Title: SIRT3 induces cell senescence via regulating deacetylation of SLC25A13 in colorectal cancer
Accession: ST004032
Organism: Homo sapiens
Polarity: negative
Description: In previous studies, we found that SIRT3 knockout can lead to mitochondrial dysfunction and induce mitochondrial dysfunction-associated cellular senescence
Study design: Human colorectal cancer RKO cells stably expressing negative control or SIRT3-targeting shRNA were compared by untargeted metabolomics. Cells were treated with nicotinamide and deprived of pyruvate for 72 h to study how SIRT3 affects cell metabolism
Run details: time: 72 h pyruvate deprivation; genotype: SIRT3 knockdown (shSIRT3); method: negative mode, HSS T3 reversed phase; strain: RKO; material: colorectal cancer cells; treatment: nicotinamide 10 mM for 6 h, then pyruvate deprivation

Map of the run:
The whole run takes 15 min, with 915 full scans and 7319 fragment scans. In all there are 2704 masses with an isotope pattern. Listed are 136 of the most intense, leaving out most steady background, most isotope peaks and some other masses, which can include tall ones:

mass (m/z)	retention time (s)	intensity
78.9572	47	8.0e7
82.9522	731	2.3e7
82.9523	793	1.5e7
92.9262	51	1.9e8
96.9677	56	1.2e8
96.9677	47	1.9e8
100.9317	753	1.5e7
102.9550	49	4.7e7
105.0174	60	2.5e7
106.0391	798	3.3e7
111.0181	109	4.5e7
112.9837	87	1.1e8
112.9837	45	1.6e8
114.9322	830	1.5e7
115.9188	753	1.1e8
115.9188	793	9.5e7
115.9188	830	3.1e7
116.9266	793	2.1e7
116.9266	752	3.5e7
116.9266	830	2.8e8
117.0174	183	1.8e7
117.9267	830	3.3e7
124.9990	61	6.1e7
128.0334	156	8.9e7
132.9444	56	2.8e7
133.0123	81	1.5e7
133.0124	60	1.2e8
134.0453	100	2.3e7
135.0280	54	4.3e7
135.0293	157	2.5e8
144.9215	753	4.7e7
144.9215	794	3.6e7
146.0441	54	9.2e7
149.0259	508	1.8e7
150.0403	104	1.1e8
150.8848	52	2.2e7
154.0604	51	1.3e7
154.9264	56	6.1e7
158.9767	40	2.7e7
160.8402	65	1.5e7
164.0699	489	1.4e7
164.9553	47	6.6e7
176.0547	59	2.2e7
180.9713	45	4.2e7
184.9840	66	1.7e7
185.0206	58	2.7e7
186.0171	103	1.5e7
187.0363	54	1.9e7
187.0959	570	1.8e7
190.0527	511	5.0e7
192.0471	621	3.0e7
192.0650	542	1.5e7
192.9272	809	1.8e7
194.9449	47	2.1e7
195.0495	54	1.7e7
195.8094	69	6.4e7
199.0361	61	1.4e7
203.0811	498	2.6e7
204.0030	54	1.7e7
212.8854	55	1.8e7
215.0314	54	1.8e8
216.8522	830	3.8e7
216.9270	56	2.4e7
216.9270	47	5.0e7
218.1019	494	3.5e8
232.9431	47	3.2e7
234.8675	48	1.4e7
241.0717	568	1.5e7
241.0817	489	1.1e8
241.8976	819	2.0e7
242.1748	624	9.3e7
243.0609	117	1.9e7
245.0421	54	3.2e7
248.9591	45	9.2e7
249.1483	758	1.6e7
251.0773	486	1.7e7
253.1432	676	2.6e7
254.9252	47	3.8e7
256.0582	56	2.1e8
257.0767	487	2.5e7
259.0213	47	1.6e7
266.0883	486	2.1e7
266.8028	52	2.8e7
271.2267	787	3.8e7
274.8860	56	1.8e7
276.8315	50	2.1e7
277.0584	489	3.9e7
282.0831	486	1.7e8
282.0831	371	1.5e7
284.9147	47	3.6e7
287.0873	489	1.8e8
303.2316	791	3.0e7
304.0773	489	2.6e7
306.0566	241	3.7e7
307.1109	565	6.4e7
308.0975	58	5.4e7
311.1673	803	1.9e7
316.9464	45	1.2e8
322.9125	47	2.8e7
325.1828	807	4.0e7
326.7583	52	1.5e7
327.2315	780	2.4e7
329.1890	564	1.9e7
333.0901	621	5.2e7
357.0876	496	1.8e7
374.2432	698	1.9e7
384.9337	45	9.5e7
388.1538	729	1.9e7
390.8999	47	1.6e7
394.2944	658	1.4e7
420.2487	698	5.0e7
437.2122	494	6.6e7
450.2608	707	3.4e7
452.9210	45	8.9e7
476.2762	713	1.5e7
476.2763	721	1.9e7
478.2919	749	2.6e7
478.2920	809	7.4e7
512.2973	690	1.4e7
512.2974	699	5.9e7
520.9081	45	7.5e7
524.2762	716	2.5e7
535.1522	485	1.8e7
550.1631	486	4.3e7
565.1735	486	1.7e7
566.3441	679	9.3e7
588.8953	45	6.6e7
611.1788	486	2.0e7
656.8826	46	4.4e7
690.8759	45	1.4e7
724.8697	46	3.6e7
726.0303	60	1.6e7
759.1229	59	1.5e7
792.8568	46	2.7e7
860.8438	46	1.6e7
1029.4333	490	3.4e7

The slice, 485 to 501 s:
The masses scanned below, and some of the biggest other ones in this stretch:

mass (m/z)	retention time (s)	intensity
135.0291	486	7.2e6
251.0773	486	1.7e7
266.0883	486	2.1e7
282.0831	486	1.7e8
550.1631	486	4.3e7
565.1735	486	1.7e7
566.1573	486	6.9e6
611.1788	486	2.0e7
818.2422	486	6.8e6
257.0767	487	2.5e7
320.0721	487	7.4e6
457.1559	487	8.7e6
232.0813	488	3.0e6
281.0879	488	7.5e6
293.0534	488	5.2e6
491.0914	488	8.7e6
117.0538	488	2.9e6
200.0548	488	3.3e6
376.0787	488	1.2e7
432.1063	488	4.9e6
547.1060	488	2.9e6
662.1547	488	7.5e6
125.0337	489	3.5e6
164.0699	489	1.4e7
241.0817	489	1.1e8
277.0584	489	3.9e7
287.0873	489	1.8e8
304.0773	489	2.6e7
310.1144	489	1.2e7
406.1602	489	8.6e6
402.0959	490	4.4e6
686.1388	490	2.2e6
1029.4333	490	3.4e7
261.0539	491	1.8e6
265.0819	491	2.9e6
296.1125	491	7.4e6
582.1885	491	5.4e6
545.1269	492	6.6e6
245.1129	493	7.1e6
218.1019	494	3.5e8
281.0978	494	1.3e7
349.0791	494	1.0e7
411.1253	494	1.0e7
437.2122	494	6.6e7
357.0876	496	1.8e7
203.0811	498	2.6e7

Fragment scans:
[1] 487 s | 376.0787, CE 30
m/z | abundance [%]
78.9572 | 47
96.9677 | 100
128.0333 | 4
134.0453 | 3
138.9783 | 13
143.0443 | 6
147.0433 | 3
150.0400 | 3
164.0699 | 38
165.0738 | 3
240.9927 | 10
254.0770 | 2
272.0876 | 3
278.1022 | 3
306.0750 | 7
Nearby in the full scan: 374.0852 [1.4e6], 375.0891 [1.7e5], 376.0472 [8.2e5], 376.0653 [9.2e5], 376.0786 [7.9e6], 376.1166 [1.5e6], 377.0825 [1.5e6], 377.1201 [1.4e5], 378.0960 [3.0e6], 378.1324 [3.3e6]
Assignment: C14H19NO9P-; most likely C14H20NO9P as [M-H]-. No structure assigned. Some main peaks are unassigned, so the spectrum may be mixed.

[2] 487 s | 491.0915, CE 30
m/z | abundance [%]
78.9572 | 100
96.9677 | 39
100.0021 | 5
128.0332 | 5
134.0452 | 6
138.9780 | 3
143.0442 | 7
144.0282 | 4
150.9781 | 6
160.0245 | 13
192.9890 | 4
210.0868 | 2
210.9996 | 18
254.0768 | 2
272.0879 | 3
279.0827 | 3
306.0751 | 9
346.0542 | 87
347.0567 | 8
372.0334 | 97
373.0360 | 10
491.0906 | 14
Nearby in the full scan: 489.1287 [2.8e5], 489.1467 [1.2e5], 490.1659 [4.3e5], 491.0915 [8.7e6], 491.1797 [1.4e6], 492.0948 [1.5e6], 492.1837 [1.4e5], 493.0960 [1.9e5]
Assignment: The ion is C15H20N6O11P-. Class: Purine nucleotides.
Fragment ions: 491.0906 = precursor; 372.0334 = C11H11N5O8P-; 346.0542 = C10H13N5O7P-; 210.9996 = C5H8O7P-; 192.9890 = C5H6O6P-; 134.0452 = C4H8NO4-

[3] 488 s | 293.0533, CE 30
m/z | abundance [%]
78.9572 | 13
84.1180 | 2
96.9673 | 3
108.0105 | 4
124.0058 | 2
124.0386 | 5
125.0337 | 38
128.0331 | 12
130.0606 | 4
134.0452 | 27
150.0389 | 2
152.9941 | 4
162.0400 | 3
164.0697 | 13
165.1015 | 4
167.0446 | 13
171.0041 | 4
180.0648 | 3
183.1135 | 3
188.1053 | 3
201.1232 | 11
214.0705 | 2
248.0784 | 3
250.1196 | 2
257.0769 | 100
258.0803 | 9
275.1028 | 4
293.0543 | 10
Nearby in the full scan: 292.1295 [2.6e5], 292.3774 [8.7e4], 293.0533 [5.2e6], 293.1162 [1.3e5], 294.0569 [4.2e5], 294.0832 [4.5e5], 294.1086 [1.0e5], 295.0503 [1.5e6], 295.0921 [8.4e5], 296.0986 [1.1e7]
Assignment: [M+Cl]- of C10H14N2O6; best candidate, uncertain: 5-Methyluridine, Cc1cn(C2OC(CO)C(O)C2O)c(=O)[nH]c1=O. Class: Pyrimidine nucleosides.
Possible structures for C10H14N2O6 [M+Cl]- (probability): 5-Methyluridine, Cc1cn(C2OC(CO)C(O)C2O)c(=O)[nH]c1=O 65%; Cc1cc(=O)[nH]c(=O)n1C1OC(CO)C(O)C1O 5%; Cc1cn(C2(O)CC(O)C(CO)O2)c(=O)[nH]c1=O 4%; Cc1cn(C2OCC(O)(CO)C2O)c(=O)[nH]c1=O 4%; other 22%
Fragment ions: 293.0543 = precursor; 257.0769 = C10H13N2O6-; 167.0446 = C7H7N2O3-; 164.0697 = C9H10NO2-; 134.0452 = C4H8NO4-

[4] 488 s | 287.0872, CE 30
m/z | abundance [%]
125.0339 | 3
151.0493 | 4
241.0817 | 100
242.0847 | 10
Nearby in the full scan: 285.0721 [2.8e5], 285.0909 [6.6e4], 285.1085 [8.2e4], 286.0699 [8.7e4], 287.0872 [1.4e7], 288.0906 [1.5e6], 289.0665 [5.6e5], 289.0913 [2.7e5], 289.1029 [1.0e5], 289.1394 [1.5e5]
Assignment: The ion is C11H15N2O7-. Class: Pyrimidine nucleosides.
Fragment ions: 241.0817 = C10H13N2O5-

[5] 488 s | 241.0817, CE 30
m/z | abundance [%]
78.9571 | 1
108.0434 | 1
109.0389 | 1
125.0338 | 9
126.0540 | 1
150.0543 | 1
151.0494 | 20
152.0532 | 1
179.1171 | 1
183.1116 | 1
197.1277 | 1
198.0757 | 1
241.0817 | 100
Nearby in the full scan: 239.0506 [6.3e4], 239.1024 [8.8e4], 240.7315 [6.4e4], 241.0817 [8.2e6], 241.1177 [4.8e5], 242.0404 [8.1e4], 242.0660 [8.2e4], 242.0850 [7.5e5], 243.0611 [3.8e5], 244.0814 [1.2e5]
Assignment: Appears at about the same time as scan 4, and the two masses fit one molecule, C10H14N2O5, as [M+HCOO]- there and [M-H]- here. So this ion is probably C10H13N2O5-.
Fragment ions: 241.0817 = precursor; 198.0757 = C9H12NO4-; 151.0494 = C7H7N2O2-; 150.0543 = C8H8NO2-

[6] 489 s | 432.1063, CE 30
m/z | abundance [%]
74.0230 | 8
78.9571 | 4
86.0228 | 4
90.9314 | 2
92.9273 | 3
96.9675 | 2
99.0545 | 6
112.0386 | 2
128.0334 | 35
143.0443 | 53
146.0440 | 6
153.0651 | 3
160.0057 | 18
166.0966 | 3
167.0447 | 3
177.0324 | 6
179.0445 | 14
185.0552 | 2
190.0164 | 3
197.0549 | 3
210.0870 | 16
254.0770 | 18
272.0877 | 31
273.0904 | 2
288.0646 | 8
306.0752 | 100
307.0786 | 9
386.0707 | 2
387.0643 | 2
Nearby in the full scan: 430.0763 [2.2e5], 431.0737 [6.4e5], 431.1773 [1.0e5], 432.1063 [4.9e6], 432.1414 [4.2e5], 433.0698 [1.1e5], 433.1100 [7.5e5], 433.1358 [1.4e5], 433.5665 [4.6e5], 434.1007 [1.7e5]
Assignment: C16H22N3O9S-; most likely C16H23N3O9S as [M-H]-. No structure assigned. Class: Carboxylic acids and derivatives.
Fragment ions: 306.0752 = C10H16N3O6S-; 288.0646 = C10H14N3O5S-; 272.0877 = C10H14N3O6-; 254.0770 = C10H12N3O5-; 210.0870 = C9H12N3O3-; 179.0445 = C8H7N2O3-; 177.0324 = C5H9N2O3S-; 160.0057 = C5H6NO3S-; 146.0440 = C5H8NO4-; 143.0443 = C5H7N2O3-

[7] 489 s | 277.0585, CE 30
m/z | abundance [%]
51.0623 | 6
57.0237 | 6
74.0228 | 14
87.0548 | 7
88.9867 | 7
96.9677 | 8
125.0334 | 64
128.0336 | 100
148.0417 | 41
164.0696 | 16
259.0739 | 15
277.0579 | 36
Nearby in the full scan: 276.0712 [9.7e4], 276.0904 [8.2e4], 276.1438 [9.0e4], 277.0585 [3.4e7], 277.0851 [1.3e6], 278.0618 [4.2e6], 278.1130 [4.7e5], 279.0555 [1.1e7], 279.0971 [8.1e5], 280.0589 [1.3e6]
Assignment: Comes out with scan 4, and together they fit one molecule, C10H14N2O5, as [M+HCOO]- there and [M+Cl]- here. That would make the ion C10H14ClN2O5-.

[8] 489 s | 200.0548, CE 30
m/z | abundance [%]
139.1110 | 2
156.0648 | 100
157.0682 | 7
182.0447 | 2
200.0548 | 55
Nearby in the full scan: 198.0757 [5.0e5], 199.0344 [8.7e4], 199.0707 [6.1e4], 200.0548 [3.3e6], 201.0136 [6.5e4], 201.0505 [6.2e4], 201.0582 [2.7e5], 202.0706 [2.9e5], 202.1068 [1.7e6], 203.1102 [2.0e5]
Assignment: The ion is C8H10NO5-. May be an in-source fragment.
Fragment ions: 200.0548 = precursor; 156.0648 = C7H10NO3-

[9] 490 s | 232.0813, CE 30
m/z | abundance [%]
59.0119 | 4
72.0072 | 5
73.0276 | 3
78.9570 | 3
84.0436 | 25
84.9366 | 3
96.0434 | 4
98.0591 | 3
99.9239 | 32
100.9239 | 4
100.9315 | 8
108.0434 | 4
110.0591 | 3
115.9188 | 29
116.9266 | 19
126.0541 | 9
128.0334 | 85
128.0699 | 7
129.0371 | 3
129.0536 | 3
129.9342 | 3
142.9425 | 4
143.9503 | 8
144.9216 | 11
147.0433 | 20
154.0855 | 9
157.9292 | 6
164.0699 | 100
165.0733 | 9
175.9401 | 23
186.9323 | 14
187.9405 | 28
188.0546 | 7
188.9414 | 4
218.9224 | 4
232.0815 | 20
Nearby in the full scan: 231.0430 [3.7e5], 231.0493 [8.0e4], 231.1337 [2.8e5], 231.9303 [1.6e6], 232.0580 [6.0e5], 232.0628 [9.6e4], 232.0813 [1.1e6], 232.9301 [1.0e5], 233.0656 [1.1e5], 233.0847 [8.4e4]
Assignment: Ion formula probably C9H14NO6-. This spectrum alone may not be enough to confirm it. The spectrum may be mixed.

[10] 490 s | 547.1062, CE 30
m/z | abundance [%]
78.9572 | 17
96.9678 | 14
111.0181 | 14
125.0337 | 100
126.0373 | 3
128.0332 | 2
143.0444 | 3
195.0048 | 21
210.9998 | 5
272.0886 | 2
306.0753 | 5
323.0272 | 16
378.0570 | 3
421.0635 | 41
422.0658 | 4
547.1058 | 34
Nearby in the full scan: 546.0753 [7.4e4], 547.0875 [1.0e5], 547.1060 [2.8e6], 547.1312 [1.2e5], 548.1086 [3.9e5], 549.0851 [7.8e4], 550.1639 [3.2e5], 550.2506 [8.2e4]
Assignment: Ion formula probably C19H24N4O13P-.

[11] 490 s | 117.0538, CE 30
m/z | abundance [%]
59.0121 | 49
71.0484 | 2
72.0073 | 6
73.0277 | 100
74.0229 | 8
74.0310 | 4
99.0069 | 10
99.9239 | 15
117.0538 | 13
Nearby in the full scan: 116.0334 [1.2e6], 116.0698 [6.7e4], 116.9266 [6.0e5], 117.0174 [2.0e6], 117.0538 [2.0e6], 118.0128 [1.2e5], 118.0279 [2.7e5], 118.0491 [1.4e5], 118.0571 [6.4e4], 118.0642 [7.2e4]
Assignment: Ion formula probably C5H9O3-. Some main peaks are unassigned, so the spectrum may be mixed. The spectrum may be mixed.

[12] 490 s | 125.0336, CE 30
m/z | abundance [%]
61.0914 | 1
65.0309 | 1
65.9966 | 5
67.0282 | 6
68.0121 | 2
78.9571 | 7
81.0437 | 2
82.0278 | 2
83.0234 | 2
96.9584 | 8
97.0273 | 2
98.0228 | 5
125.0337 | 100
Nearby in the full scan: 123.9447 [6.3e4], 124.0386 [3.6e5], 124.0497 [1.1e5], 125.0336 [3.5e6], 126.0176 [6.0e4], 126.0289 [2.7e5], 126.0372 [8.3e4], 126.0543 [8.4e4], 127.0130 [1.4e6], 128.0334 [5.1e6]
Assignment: Neutral losses: HCN to 98.0228, C2H2O to 83.0234, HNCO to 82.0278, CO2 to 81.0437.

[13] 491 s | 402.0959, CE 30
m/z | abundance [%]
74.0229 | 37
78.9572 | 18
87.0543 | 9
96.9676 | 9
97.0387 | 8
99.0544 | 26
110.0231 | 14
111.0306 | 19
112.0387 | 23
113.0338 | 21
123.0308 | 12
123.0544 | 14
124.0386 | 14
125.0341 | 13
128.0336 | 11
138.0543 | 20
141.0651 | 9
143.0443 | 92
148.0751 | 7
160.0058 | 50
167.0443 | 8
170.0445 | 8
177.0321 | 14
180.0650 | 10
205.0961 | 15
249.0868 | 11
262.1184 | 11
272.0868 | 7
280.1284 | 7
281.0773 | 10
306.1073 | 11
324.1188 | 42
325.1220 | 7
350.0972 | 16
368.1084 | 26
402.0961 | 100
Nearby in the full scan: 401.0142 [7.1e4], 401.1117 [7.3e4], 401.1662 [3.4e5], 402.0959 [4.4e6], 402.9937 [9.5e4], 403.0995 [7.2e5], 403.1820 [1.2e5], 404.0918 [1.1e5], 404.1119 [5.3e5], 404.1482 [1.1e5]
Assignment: C15H20N3O8S-; most likely C15H21N3O8S as [M-H]-. No structure assigned. Class: Carboxylic acids and derivatives.
Fragment ions: 402.0961 = precursor; 368.1084 = C15H18N3O8-; 350.0972 = C15H16N3O7-; 324.1188 = C14H18N3O6-; 306.1073 = C14H16N3O5-; 280.1284 = C13H18N3O4-; 272.0868 = C10H14N3O6-; 262.1184 = C13H16N3O3-; 249.0868 = C12H13N2O4-; 205.0961 = C11H13N2O2-; 180.0650 = C9H10NO3-; 170.0445 = C7H8NO4-; 167.0443 = C7H7N2O3-; 160.0058 = C5H6NO3S-; 148.0751 = C9H10NO-; 143.0443 = C5H7N2O3-; 141.0651 = C6H9N2O2-; 138.0543 = C7H8NO2-; 128.0336 = C5H6NO3-; 125.0341 = C5H5N2O2-; 112.0387 = C5H6NO2-; 110.0231 = C5H4NO2-

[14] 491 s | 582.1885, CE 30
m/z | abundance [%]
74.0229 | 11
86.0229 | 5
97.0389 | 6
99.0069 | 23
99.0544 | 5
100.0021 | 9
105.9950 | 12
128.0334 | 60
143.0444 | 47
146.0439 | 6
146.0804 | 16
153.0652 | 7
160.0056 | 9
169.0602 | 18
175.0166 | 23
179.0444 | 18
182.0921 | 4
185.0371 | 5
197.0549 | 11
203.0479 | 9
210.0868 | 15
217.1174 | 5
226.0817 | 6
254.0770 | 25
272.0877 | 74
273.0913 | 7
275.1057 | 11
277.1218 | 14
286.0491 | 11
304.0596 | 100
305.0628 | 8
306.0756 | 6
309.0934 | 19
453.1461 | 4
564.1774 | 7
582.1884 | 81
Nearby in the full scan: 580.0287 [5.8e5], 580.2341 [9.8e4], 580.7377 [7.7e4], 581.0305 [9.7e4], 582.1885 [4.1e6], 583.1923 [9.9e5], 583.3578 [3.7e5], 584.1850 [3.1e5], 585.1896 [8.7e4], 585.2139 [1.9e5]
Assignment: C21H36N5O10S2-; most likely C21H37N5O10S2 as [M-H]-. No structure assigned.
Fragment ions: 582.1884 = precursor; 564.1774 = C21H34N5O9S2-; 226.0817 = C9H12N3O4-; 217.1174 = C9H17N2O4-; 210.0868 = C9H12N3O3-; 197.0549 = C8H9N2O4-; 185.0371 = C7H9N2O2S-; 179.0444 = C8H7N2O3-; 175.0166 = C5H7N2O3S-; 169.0602 = C7H9N2O3-; 160.0056 = C5H6NO3S-; 153.0652 = C7H9N2O2-; 146.0804 = C6H12NO3-; 143.0444 = C5H7N2O3-

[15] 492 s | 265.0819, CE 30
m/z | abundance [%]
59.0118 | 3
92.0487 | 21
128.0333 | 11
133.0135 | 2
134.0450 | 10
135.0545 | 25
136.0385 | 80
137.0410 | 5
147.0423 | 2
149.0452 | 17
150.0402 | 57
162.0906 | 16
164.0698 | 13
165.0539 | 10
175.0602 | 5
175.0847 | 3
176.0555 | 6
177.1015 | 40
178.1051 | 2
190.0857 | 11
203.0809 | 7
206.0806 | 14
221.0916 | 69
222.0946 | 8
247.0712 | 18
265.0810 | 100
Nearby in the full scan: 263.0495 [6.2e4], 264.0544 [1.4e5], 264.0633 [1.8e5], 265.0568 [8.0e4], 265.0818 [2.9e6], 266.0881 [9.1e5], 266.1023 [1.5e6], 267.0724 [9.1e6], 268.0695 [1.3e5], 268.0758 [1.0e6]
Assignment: The ion is C12H13N2O5-. Class: Carboxylic acids and derivatives.
Fragment ions: 265.0810 = precursor; 247.0712 = C12H11N2O4-; 221.0916 = C11H13N2O3-; 206.0806 = C11H12NO3-; 203.0809 = C11H11N2O2-; 190.0857 = C11H12NO2-; 177.1015 = C10H13N2O-; 176.0555 = C6H10NO5-; 165.0539 = C9H9O3-; 164.0698 = C9H10NO2-; 162.0906 = C10H12NO-; 150.0402 = C4H8NO5-; 149.0452 = C5H9O5-; 134.0450 = C4H8NO4-

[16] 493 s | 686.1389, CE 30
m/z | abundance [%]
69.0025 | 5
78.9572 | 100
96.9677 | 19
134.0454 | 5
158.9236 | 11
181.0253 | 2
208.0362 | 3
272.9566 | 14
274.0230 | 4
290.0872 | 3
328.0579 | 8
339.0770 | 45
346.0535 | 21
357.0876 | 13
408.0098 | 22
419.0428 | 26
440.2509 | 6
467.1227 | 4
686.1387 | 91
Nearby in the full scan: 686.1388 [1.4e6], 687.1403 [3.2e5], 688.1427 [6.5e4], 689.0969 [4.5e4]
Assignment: [M-H]- of 3'-Dephosphocoenzyme A (C21H35N7O13P2S); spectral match. CC(C)(COP(=O)(O)OP(=O)(O)OCC1OC(n2cnc3c(N)ncnc32)C(O)C1O)C(O)C(=O)NCCC(=O)NCCS. Class: Nucleosides, nucleotides, and analogues > Purine nucleotides.

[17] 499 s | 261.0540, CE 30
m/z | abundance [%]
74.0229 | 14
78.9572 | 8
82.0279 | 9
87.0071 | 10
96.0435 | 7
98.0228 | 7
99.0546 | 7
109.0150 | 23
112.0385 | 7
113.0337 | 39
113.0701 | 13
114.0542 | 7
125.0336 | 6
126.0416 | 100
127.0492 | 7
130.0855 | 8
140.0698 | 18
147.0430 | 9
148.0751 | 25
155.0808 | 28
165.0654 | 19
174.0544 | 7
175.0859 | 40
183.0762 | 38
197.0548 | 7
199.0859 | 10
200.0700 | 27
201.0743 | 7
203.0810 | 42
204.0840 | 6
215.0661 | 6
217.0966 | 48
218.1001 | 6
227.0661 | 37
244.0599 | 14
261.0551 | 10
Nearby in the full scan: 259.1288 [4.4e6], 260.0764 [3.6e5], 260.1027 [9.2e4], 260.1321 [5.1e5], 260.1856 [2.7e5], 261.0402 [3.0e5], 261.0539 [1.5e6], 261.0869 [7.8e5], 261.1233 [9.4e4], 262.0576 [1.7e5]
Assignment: The ion is C9H13N2O5S-. This scan alone may not settle the call. The spectrum may be mixed.

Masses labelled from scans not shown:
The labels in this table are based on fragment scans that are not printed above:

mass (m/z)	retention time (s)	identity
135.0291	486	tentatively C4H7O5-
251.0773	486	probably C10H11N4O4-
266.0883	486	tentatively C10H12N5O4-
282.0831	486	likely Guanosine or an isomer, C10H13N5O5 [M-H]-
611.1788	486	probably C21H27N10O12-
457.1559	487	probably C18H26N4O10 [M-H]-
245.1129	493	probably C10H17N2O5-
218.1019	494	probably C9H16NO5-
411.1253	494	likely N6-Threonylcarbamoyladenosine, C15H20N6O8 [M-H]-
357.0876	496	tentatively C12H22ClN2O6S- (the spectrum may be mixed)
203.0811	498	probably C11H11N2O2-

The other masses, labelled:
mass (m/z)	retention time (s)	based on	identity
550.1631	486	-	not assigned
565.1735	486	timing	probably [2M-H]- of the molecule that gives 282.0831 (likely Guanosine or an isomer)
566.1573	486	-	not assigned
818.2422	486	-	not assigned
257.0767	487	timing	probably [M-H]- of the molecule that gives 293.0534 (tentatively 5-Methyluridine)
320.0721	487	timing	probably [M+NO3]- of the molecule that gives 293.0534 (tentatively 5-Methyluridine)
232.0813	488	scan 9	tentatively C9H14NO6- (the spectrum may be mixed)
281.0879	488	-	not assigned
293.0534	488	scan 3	tentatively 5-Methyluridine, C10H14N2O6 [M+Cl]-
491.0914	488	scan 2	C15H20N6O11P-
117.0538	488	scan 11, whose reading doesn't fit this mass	not assigned
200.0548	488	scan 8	probably C8H10NO5-
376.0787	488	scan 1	probably C14H20NO9P [M-H]- (the spectrum may be mixed)
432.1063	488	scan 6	probably C16H23N3O9S [M-H]-
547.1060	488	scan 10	tentatively C19H24N4O13P-
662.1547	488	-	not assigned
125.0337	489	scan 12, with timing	probably an in-source fragment of the molecule that gives 402.0959 (C15H21N3O8S)
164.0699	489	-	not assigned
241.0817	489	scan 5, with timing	probably [M-H]- of the molecule that gives 287.0873 (C10H14N2O5)
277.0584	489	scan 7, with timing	probably [M+Cl]- of the molecule that gives 287.0873 (C10H14N2O5)
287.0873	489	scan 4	C11H15N2O7-, which with 241.0817, 277.0584 and 304.0773 fits [M+HCOO]- of C10H14N2O5
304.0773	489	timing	probably [M+NO3]- of the molecule that gives 287.0873 (C10H14N2O5)
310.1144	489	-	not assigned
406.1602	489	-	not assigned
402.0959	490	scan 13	probably C15H21N3O8S [M-H]-
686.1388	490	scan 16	putatively 3'-Dephosphocoenzyme A, C21H35N7O13P2S [M-H]-
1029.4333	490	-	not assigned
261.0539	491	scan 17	probably C9H13N2O5S- (the spectrum may be mixed)
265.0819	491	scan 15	C12H13N2O5-
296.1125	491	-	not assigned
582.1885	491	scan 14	probably C21H37N5O10S2 [M-H]-
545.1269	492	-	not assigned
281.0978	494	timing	probably [M+NO3]- of the molecule that gives 218.1019 (C9H17NO5)
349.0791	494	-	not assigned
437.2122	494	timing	probably [2M-H]- of the molecule that gives 218.1019 (C9H17NO5)

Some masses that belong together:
- At 486 s, 2 masses probably come from one molecule, likely Guanosine or an isomer (C10H13N5O5): 282.0831 [M-H]- and 565.1735 [2M-H]-.
- At 488 s, 3 masses probably come from one molecule, tentatively 5-Methyluridine (C10H14N2O6): 293.0534 [M+Cl]-, 257.0767 [M-H]- and 320.0721 [M+NO3]-.
- At 489 s, 4 masses probably come from one molecule, C10H14N2O5: 287.0873 [M+HCOO]-, 241.0817 [M-H]-, 277.0584 [M+Cl]- and 304.0773 [M+NO3]-.
- At 490 s, 2 masses probably come from one molecule, C15H21N3O8S: 402.0959 [M-H]- and 125.0337 fragment.
- At 494 s, 3 masses probably come from one molecule, C9H17NO5: 218.1019 [M-H]-, 281.0978 [M+NO3]- and 437.2122 [2M-H]-.